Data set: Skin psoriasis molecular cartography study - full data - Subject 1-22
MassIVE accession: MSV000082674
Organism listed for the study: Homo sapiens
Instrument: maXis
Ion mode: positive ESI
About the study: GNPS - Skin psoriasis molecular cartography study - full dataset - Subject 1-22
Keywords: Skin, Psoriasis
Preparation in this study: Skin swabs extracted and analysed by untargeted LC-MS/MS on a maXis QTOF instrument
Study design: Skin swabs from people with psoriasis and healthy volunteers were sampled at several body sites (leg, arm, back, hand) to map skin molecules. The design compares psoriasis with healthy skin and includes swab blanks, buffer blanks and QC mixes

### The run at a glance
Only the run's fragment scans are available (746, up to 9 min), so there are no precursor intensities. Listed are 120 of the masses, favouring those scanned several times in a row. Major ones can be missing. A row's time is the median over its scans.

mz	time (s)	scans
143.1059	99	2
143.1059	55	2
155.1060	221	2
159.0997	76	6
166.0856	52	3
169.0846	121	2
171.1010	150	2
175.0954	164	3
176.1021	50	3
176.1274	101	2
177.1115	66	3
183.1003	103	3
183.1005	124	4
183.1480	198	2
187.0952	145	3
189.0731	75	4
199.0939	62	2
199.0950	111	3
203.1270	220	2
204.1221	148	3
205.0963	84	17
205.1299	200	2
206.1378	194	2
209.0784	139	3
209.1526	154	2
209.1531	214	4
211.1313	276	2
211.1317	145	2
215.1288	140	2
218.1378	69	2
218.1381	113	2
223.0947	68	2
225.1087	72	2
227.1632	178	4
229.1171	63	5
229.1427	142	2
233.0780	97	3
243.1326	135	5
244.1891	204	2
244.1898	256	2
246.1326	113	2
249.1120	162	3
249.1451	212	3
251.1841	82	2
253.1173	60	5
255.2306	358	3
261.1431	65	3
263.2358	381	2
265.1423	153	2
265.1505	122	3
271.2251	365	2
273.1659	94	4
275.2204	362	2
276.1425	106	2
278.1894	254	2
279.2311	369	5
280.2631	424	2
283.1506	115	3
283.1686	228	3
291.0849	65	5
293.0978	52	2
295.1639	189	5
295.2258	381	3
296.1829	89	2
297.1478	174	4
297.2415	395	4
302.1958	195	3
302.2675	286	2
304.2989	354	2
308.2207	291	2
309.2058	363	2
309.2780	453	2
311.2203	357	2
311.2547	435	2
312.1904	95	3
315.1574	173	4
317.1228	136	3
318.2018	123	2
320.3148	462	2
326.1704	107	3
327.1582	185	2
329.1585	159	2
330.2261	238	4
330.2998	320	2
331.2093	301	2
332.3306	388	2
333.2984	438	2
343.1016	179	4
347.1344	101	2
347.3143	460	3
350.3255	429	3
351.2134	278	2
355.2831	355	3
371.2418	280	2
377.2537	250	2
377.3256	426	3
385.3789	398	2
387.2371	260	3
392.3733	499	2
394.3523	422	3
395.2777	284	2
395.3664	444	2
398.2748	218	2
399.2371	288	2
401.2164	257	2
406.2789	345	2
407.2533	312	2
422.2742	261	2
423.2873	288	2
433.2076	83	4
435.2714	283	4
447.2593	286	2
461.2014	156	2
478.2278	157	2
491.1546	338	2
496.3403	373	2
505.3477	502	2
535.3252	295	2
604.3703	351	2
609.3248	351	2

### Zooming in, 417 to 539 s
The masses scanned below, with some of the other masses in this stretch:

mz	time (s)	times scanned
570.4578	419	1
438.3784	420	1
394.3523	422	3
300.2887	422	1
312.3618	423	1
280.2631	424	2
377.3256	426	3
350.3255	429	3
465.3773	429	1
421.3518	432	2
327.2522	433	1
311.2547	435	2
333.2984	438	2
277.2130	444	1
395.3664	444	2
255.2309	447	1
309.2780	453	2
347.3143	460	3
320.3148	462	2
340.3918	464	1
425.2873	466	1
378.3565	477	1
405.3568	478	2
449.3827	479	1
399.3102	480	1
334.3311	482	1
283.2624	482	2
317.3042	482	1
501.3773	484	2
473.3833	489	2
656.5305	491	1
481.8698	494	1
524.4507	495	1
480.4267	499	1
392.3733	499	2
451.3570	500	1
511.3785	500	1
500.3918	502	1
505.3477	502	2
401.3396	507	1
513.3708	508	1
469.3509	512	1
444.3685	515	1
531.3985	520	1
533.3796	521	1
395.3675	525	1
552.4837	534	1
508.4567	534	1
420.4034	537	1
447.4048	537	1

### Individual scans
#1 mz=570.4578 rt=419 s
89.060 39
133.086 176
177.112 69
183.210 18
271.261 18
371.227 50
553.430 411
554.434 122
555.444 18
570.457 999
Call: C29H64NO9+; most likely C29H60O9 as [M+NH4]+. No structure assigned. (p = 0.96). Class: Organooxygen compounds.
Ranked candidates for C29H60O9 [M+NH4]+:
  CCCCCCCCCCCCCOCCOCCOCCOCCOCCOCCOCCOCCO (33%)
  CC(C)CCCCCCCCCCOCCOCCOCCOCCOCCOCCOCCOCCO (7%)
  other (60%)
Peaks:
  89.060: C4H9O2+
  133.086: C6H13O3+
  177.112: C8H17O4+
  183.210: C13H27+
  271.261: C17H35O2+
  371.227: C16H35O9+ (C13H29N lost)
  553.430: C29H61O9+ (NH3 lost)
  570.457: C29H64NO9+ (precursor)

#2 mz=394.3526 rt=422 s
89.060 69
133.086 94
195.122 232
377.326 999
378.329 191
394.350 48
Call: C21H48NO5+; most likely C21H44O5 as [M+NH4]+. No structure assigned. (p = 0.91). Class: Organooxygen compounds.
Ranked candidates for C21H44O5 [M+NH4]+:
  2-[2-[2-(2-tridecoxyethoxy)ethoxy]ethoxy]ethanol, CCCCCCCCCCCCCOCCOCCOCCOCCO (26%)
  2-[2-[2-[2-(11-methyldodecoxy)ethoxy]ethoxy]ethoxy]ethanol, CC(C)CCCCCCCCCCOCCOCCOCCOCCO (3%)
  other (71%)
Peaks:
  195.122: C8H19O5+ (C13H29N lost)
  377.326: C21H45O5+ (NH3 lost)
  394.350: C21H48NO5+ (precursor)

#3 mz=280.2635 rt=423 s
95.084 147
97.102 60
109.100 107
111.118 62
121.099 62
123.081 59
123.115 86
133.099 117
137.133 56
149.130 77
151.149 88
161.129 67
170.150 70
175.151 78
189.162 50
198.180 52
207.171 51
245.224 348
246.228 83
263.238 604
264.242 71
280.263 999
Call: Ion formula C18H34NO+; adduct and structure open. (p = 0.99).
Peaks:
  95.084: C7H11+ (C11H23NO lost)
  97.102: C7H13+ (C11H21NO lost)
  109.100: C8H13+ (C10H21NO lost)
  121.099: C9H13+ (C9H21NO lost)
  123.081: C8H11O+ (C10H23N lost)
  151.149: C11H19+ (C7H15NO lost)
  245.224: C18H29+ (H2O + NH3 lost)
  263.238: C18H31O+ (NH3 lost)
  280.263: C18H34NO+ (precursor)

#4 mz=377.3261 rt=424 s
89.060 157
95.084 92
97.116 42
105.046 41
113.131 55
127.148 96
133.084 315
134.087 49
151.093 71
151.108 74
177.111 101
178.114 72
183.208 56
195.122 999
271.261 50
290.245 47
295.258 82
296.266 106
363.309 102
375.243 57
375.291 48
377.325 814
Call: Comes out with scan 2, and together they fit one molecule, C21H44O5, as [M+NH4]+ there and [M+H]+ here. The ion is then C21H45O5+.
Ranked candidates for C21H44O5 [M+H]+:
  2-[2-[2-(2-tridecoxyethoxy)ethoxy]ethoxy]ethanol, CCCCCCCCCCCCCOCCOCCOCCOCCO (38%)
  2-[2-[2-(2-tridecan-5-yloxyethoxy)ethoxy]ethoxy]ethanol, CCCCCCCCC(CCCC)OCCOCCOCCOCCO (8%)
  2-[2-[2-(2-tridecan-6-yloxyethoxy)ethoxy]ethoxy]ethanol, CCCCCCCC(CCCCC)OCCOCCOCCOCCO (5%)
  2-[2-[2-(2-tridecan-7-yloxyethoxy)ethoxy]ethoxy]ethanol, CCCCCCC(CCCCCC)OCCOCCOCCOCCO (5%)
  1-[2-[2-[2-(2-hexoxyethoxy)ethoxy]ethoxy]ethoxy]heptane, CCCCCCCOCCOCCOCCOCCOCCCCCC (5%)
  other (39%)
Peaks:
  95.084: C7H11+
  113.131: C8H17+
  127.148: C9H19+
  195.122: C8H19O5+ (C13H26 lost)
  271.261: C17H35O2+ (C4H10O3 lost)
  363.309: C20H43O5+ (CH2 lost)
  377.325: C21H45O5+ (precursor)

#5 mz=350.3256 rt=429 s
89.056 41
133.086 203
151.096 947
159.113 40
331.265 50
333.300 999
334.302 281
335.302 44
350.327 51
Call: C19H44NO4+; most likely C19H40O4 as [M+NH4]+. No structure assigned. (p = 0.96).
Ranked candidates for C19H40O4 [M+NH4]+:
  2-[2-(2-tridecoxyethoxy)ethoxy]ethanol, CCCCCCCCCCCCCOCCOCCOCCO (50%)
  2-[2-[2-(11-methyldodecoxy)ethoxy]ethoxy]ethanol, CC(C)CCCCCCCCCCOCCOCCOCCO (8%)
  other (42%)
Peaks:
  151.096: C6H15O4+ (C13H29N lost)
  333.300: C19H41O4+ (NH3 lost)
  350.327: C19H44NO4+ (precursor)

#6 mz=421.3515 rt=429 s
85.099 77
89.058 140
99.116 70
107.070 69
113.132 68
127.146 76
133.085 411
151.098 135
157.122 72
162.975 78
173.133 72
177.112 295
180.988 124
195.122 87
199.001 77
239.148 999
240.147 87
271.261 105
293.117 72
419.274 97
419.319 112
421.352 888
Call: C23H49O6+; most likely C23H48O6 as [M+H]+. No structure assigned. (p = 0.91). Class: Organooxygen compounds.
Ranked candidates for C23H48O6 [M+H]+:
  2-[2-[2-[2-(2-tridecoxyethoxy)ethoxy]ethoxy]ethoxy]ethanol, CCCCCCCCCCCCCOCCOCCOCCOCCOCCO (46%)
  CC(C)CC(C)CC(C)CC(C)COCCOCCOCCOCCOCCO (4%)
  CC(C)CC(C)CCCC(C)CCOCCOCCOCCOCCOCCO (3%)
  other (47%)
Peaks:
  99.116: C7H15+
  107.070: C4H11O3+
  113.132: C8H17+
  157.122: C9H17O2+
  173.133: C13H17+
  195.122: C8H19O5+
  239.148: C10H23O6+ (C13H26 lost)
  271.261: C17H35O2+ (C6H14O4 lost)
  421.352: C23H49O6+ (precursor)

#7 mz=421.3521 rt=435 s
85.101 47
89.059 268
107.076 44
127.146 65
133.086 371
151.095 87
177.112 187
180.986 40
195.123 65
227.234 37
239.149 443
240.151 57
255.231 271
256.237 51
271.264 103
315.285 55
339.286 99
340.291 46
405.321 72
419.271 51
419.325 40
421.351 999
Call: C23H49O6+; most likely C23H48O6 as [M+H]+. No structure assigned. (p = 0.91). Class: Organooxygen compounds.
Ranked candidates for C23H48O6 [M+H]+:
  2-[2-[2-[2-(2-tridecoxyethoxy)ethoxy]ethoxy]ethoxy]ethanol, CCCCCCCCCCCCCOCCOCCOCCOCCOCCO (46%)
  CC(C)CC(C)CC(C)CC(C)COCCOCCOCCOCCOCCO (4%)
  CC(C)CC(C)CCCC(C)CCOCCOCCOCCOCCOCCO (3%)
  other (47%)
Peaks:
  85.101: C6H13+
  127.146: C9H19+
  151.095: C6H15O4+
  195.123: C8H19O5+
  239.149: C10H23O6+ (C13H26 lost)
  271.264: C17H35O2+ (C6H14O4 lost)
  339.286: C21H39O3+
  405.321: C22H45O6+ (CH4 lost)
  421.351: C23H49O6+ (precursor)

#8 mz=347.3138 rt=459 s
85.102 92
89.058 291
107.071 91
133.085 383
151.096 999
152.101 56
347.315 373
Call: Tentatively 2-[2-(2-tetradecoxyethoxy)ethoxy]ethanol, CCCCCCCCCCCCCCOCCOCCOCCO or a related isomer (C20H42O4, [M+H]+). (p = 0.62).
Peaks:
  85.102: C6H13+
  107.071: C4H11O3+
  151.096: C6H15O4+ (C14H28 lost)
  347.315: C20H43O4+ (precursor)

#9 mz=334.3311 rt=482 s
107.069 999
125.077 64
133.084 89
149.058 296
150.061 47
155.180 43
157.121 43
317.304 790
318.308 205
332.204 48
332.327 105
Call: C19H44NO3+; most likely C19H40O3 as [M+NH4]+. No structure assigned. (p = 0.90).
Peaks:
  107.069: C4H11O3+
  155.180: C11H23+
  157.121: C9H17O2+
  317.304: C19H41O3+ (NH3 lost)

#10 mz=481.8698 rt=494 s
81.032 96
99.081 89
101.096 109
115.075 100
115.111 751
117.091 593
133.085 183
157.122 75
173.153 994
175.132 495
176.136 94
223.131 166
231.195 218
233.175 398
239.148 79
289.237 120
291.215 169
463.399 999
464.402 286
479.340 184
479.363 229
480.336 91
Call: By mass alone: 99.081 C6H11O+. No formula scored well. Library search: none.

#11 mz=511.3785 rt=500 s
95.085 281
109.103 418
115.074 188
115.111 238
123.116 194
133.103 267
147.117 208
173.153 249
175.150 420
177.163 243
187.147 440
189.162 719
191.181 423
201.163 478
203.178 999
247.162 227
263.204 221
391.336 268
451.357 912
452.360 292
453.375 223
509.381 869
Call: Neutral losses: C2H4O2 to 451.357. By mass alone: 147.117 C11H15+, 123.116 C9H15+, 95.085 C7H11+. No formula scored well. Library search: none.

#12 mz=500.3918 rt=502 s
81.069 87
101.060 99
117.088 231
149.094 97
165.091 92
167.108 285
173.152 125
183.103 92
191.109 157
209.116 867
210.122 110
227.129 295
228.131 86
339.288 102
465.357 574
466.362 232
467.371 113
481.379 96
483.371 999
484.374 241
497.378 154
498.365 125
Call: Ion formula C28H54NO6+; adduct and structure open. This scan alone may not settle the call.

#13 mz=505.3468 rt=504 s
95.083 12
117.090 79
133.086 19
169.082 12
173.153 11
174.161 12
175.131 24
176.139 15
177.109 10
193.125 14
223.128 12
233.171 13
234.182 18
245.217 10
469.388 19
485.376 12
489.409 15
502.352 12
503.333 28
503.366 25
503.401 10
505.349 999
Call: Ion formula probably C28H50NaO6+. This ion alone may not settle the call.

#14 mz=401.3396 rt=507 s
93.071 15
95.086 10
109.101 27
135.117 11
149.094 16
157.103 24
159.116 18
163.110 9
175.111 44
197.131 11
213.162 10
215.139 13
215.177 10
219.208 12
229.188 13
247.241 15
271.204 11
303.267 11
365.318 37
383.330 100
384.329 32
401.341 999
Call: Likely 7-Oxocholesterol, CC(C)CCCC(C)C1CCC2C3C(=O)C=C4CC(O)CCC4(C)C3CCC12C or a close isomer (C27H44O2, [M+H]+). (p = 0.81).
Ranked candidates for C27H44O2 [M+H]+:
  7-Oxocholesterol, CC(C)CCCC(C)C1CCC2C3C(=O)C=C4CC(O)CCC4(C)C3CCC12C (40%)
  7-Dehydrocholesterol 5,6-oxide, CC(C)CCCC(C)C1CCC2C3=CC4OC45CC(O)CCC5(C)C3CCC21C (9%)
  CC(C)CCCC(C)C1CCC2C3C(O)CC4=CCC(=O)CC4(C)C3CCC12C (6%)
  CC(C)CCCC(C)C1CCC2C3C(C=O)=C4CC(O)CCC4(C)C3CCC12C (6%)
  other (39%)
Peaks:
  95.086: C7H11+
  109.101: C8H13+
  135.117: C10H15+
  159.116: C12H15+
  163.110: C11H15O+
  175.111: C12H15O+
  197.131: C15H17+
  213.162: C16H21+ (C11H24O2 lost)
  219.208: C16H27+ (C11H18O2 lost)
  247.241: C18H31+ (C9H14O2 lost)
  271.204: C19H27O+ (C8H18O lost)
  303.267: C21H35O+ (C6H10O lost)
  365.318: C27H41+ (2 H2O lost)
  383.330: C27H43O+ (H2O lost)
  401.341: C27H45O2+ (precursor)

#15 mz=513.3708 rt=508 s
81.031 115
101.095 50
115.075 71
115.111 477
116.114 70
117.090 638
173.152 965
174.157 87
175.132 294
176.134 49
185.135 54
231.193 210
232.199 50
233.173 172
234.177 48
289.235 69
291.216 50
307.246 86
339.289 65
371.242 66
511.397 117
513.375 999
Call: Tentative formulas, best first: C28H53N2O4S+ 0.22. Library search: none.

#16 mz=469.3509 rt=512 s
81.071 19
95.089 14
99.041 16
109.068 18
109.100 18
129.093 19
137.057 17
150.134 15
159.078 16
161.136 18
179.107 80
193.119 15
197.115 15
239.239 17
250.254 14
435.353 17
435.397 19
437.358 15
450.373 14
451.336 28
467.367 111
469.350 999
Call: By mass alone: 109.100 C8H13+, 81.071 C6H9+. No formula scored well. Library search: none.

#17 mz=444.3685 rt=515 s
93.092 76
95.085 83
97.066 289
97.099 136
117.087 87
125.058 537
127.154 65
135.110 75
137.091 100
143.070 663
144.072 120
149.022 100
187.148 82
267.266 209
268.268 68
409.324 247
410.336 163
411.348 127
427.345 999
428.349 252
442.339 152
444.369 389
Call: Ion formula probably C25H50NO5+. This scan alone may not settle the call.

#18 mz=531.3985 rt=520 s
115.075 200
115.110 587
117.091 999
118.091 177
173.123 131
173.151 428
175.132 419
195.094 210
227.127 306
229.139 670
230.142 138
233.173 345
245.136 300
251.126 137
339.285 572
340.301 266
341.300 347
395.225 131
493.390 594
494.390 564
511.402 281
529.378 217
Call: No formula scored well. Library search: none.

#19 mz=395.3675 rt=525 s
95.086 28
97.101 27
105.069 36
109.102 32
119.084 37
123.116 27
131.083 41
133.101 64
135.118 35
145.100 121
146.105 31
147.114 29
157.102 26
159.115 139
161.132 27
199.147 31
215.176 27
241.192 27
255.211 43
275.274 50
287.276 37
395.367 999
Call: Ion formula probably C29H47+. (p = 0.88). Class: Steroids and steroid derivatives.
Ranked candidates:
  Ikshusterol, CCC(CCC(C)C1CCC2C3C(O)C=C4CC(O)CCC4(C)C3CCC12C)C(C)C as [M+H-2H2O]+ (19%)
  Stigmast-4-ene-3,6-diol, CCC(CCC(C)C1CCC2C3CC(O)C4=CC(O)CCC4(C)C3CCC12C)C(C)C as [M+H-2H2O]+ (4%)
  CCC(CCC(C)C1CCC2C3C=CC4=CC=CCC4(C)C3CCC12C)C(C)C as [M+H]+ (4%)
  other (73%)
Peaks:
  95.086: C7H11+
  97.101: C7H13+
  105.069: C8H9+
  109.102: C8H13+
  123.116: C9H15+
  133.101: C10H13+
  145.100: C11H13+
  159.115: C12H15+
  161.132: C12H17+
  199.147: C15H19+ (C14H28 lost)
  241.192: C18H25+ (C11H22 lost)
  255.211: C19H27+ (C10H20 lost)
  275.274: C20H35+ (C9H12 lost)
  395.367: C29H47+ (precursor)

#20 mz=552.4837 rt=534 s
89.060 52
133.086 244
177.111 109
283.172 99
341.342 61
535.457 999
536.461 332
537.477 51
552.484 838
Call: C30H66NO7+; most likely C30H62O7 as [M+NH4]+. No structure assigned. (p = 0.96). Class: Organooxygen compounds.
Ranked candidates for C30H62O7 [M+NH4]+:
  CCCCCCCCCCCCCCCCCCOCCOCCOCCOCCOCCOCCO (49%)
  other (51%)
Peaks:
  283.172: C12H27O7+
  535.457: C30H63O7+ (NH3 lost)
  552.484: C30H66NO7+ (precursor)

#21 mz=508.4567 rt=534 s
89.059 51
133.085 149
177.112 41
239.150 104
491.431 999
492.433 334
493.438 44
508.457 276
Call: C28H62NO6+; most likely C28H58O6 as [M+NH4]+. No structure assigned. (p = 0.99).
Ranked candidates for C28H58O6 [M+NH4]+:
  2-[2-[2-[2-(2-octadecoxyethoxy)ethoxy]ethoxy]ethoxy]ethanol, CCCCCCCCCCCCCCCCCCOCCOCCOCCOCCOCCO (44%)
  other (56%)
Peaks:
  491.431: C28H59O6+ (NH3 lost)
  508.457: C28H62NO6+ (precursor)

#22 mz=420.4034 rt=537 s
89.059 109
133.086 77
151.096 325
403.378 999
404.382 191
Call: Tentatively 2-[2-(2-octadecoxyethoxy)ethoxy]ethanol, CCCCCCCCCCCCCCCCCCOCCOCCOCCO or a related isomer (C24H50O4, [M+NH4]+). (p = 0.51).
Peaks:
  151.096: C6H15O4+
  403.378: C24H51O4+ (NH3 lost)

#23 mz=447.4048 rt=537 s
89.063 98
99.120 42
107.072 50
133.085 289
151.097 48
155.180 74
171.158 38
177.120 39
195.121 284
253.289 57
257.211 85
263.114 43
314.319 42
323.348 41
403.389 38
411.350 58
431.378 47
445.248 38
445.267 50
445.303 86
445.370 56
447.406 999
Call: Ion formula probably C26H55O5+.

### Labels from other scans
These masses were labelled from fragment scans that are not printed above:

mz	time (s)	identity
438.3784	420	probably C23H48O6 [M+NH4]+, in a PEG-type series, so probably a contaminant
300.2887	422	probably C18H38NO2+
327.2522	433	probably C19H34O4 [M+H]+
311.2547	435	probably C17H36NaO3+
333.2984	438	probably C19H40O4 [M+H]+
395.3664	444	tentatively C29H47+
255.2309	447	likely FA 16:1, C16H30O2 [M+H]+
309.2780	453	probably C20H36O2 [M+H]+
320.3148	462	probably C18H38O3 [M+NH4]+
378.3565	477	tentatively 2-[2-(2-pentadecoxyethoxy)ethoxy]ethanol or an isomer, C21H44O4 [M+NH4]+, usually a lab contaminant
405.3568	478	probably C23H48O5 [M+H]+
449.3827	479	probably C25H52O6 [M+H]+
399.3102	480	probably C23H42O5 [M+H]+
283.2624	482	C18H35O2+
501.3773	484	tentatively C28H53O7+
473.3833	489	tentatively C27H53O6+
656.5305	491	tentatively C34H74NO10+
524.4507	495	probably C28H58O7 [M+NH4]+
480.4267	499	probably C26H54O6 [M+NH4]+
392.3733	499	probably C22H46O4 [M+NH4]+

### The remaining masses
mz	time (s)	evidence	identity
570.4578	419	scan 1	probably C29H60O9 [M+NH4]+, in a PEG-type series, so probably a contaminant
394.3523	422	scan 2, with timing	probably [M+NH4]+ of the molecule that gives 377.3256 (C21H44O5)
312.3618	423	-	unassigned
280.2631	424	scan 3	C18H34NO+
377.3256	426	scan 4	probably C21H44O5 [M+H]+
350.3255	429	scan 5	probably C19H40O4 [M+NH4]+, in a PEG-type series, so probably a contaminant
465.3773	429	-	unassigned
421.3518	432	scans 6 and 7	probably C23H48O6 [M+H]+
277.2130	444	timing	probably [M+Na]+ of the molecule that gives 255.2309 (likely FA 16:1)
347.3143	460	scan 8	tentatively 2-[2-(2-tetradecoxyethoxy)ethoxy]ethanol or an isomer, C20H42O4 [M+H]+, usually a lab contaminant
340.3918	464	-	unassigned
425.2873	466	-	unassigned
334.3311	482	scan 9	probably C19H40O3 [M+NH4]+
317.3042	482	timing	probably [M+H]+ of the molecule that gives 334.3311 (C19H40O3)
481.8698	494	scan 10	unassigned
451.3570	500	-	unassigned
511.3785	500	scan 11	unassigned
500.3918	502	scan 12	probably C28H54NO6+
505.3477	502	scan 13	tentatively C28H50NaO6+
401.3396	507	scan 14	likely 7-Oxocholesterol or an isomer, C27H44O2 [M+H]+
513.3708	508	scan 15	unassigned
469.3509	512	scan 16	unassigned
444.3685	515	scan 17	tentatively C25H50NO5+
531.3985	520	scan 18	unassigned
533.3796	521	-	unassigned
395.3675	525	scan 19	tentatively C29H47+
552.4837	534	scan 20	probably C30H62O7 [M+NH4]+
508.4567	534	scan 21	probably C28H58O6 [M+NH4]+
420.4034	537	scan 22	tentatively 2-[2-(2-octadecoxyethoxy)ethoxy]ethanol or an isomer, C24H50O4 [M+NH4]+, usually a lab contaminant
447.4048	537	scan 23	tentatively C26H55O5+

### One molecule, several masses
- At 426 s, 2 masses probably come from one molecule, C21H44O5: 377.3256 [M+H]+ and 394.3523 [M+NH4]+.
- At 447 s, 2 masses probably come from one molecule, likely FA 16:1 (C16H30O2): 255.2309 [M+H]+ and 277.2130 [M+Na]+.
- At 482 s, 2 masses probably come from one molecule, C19H40O3: 334.3311 [M+NH4]+ and 317.3042 [M+H]+.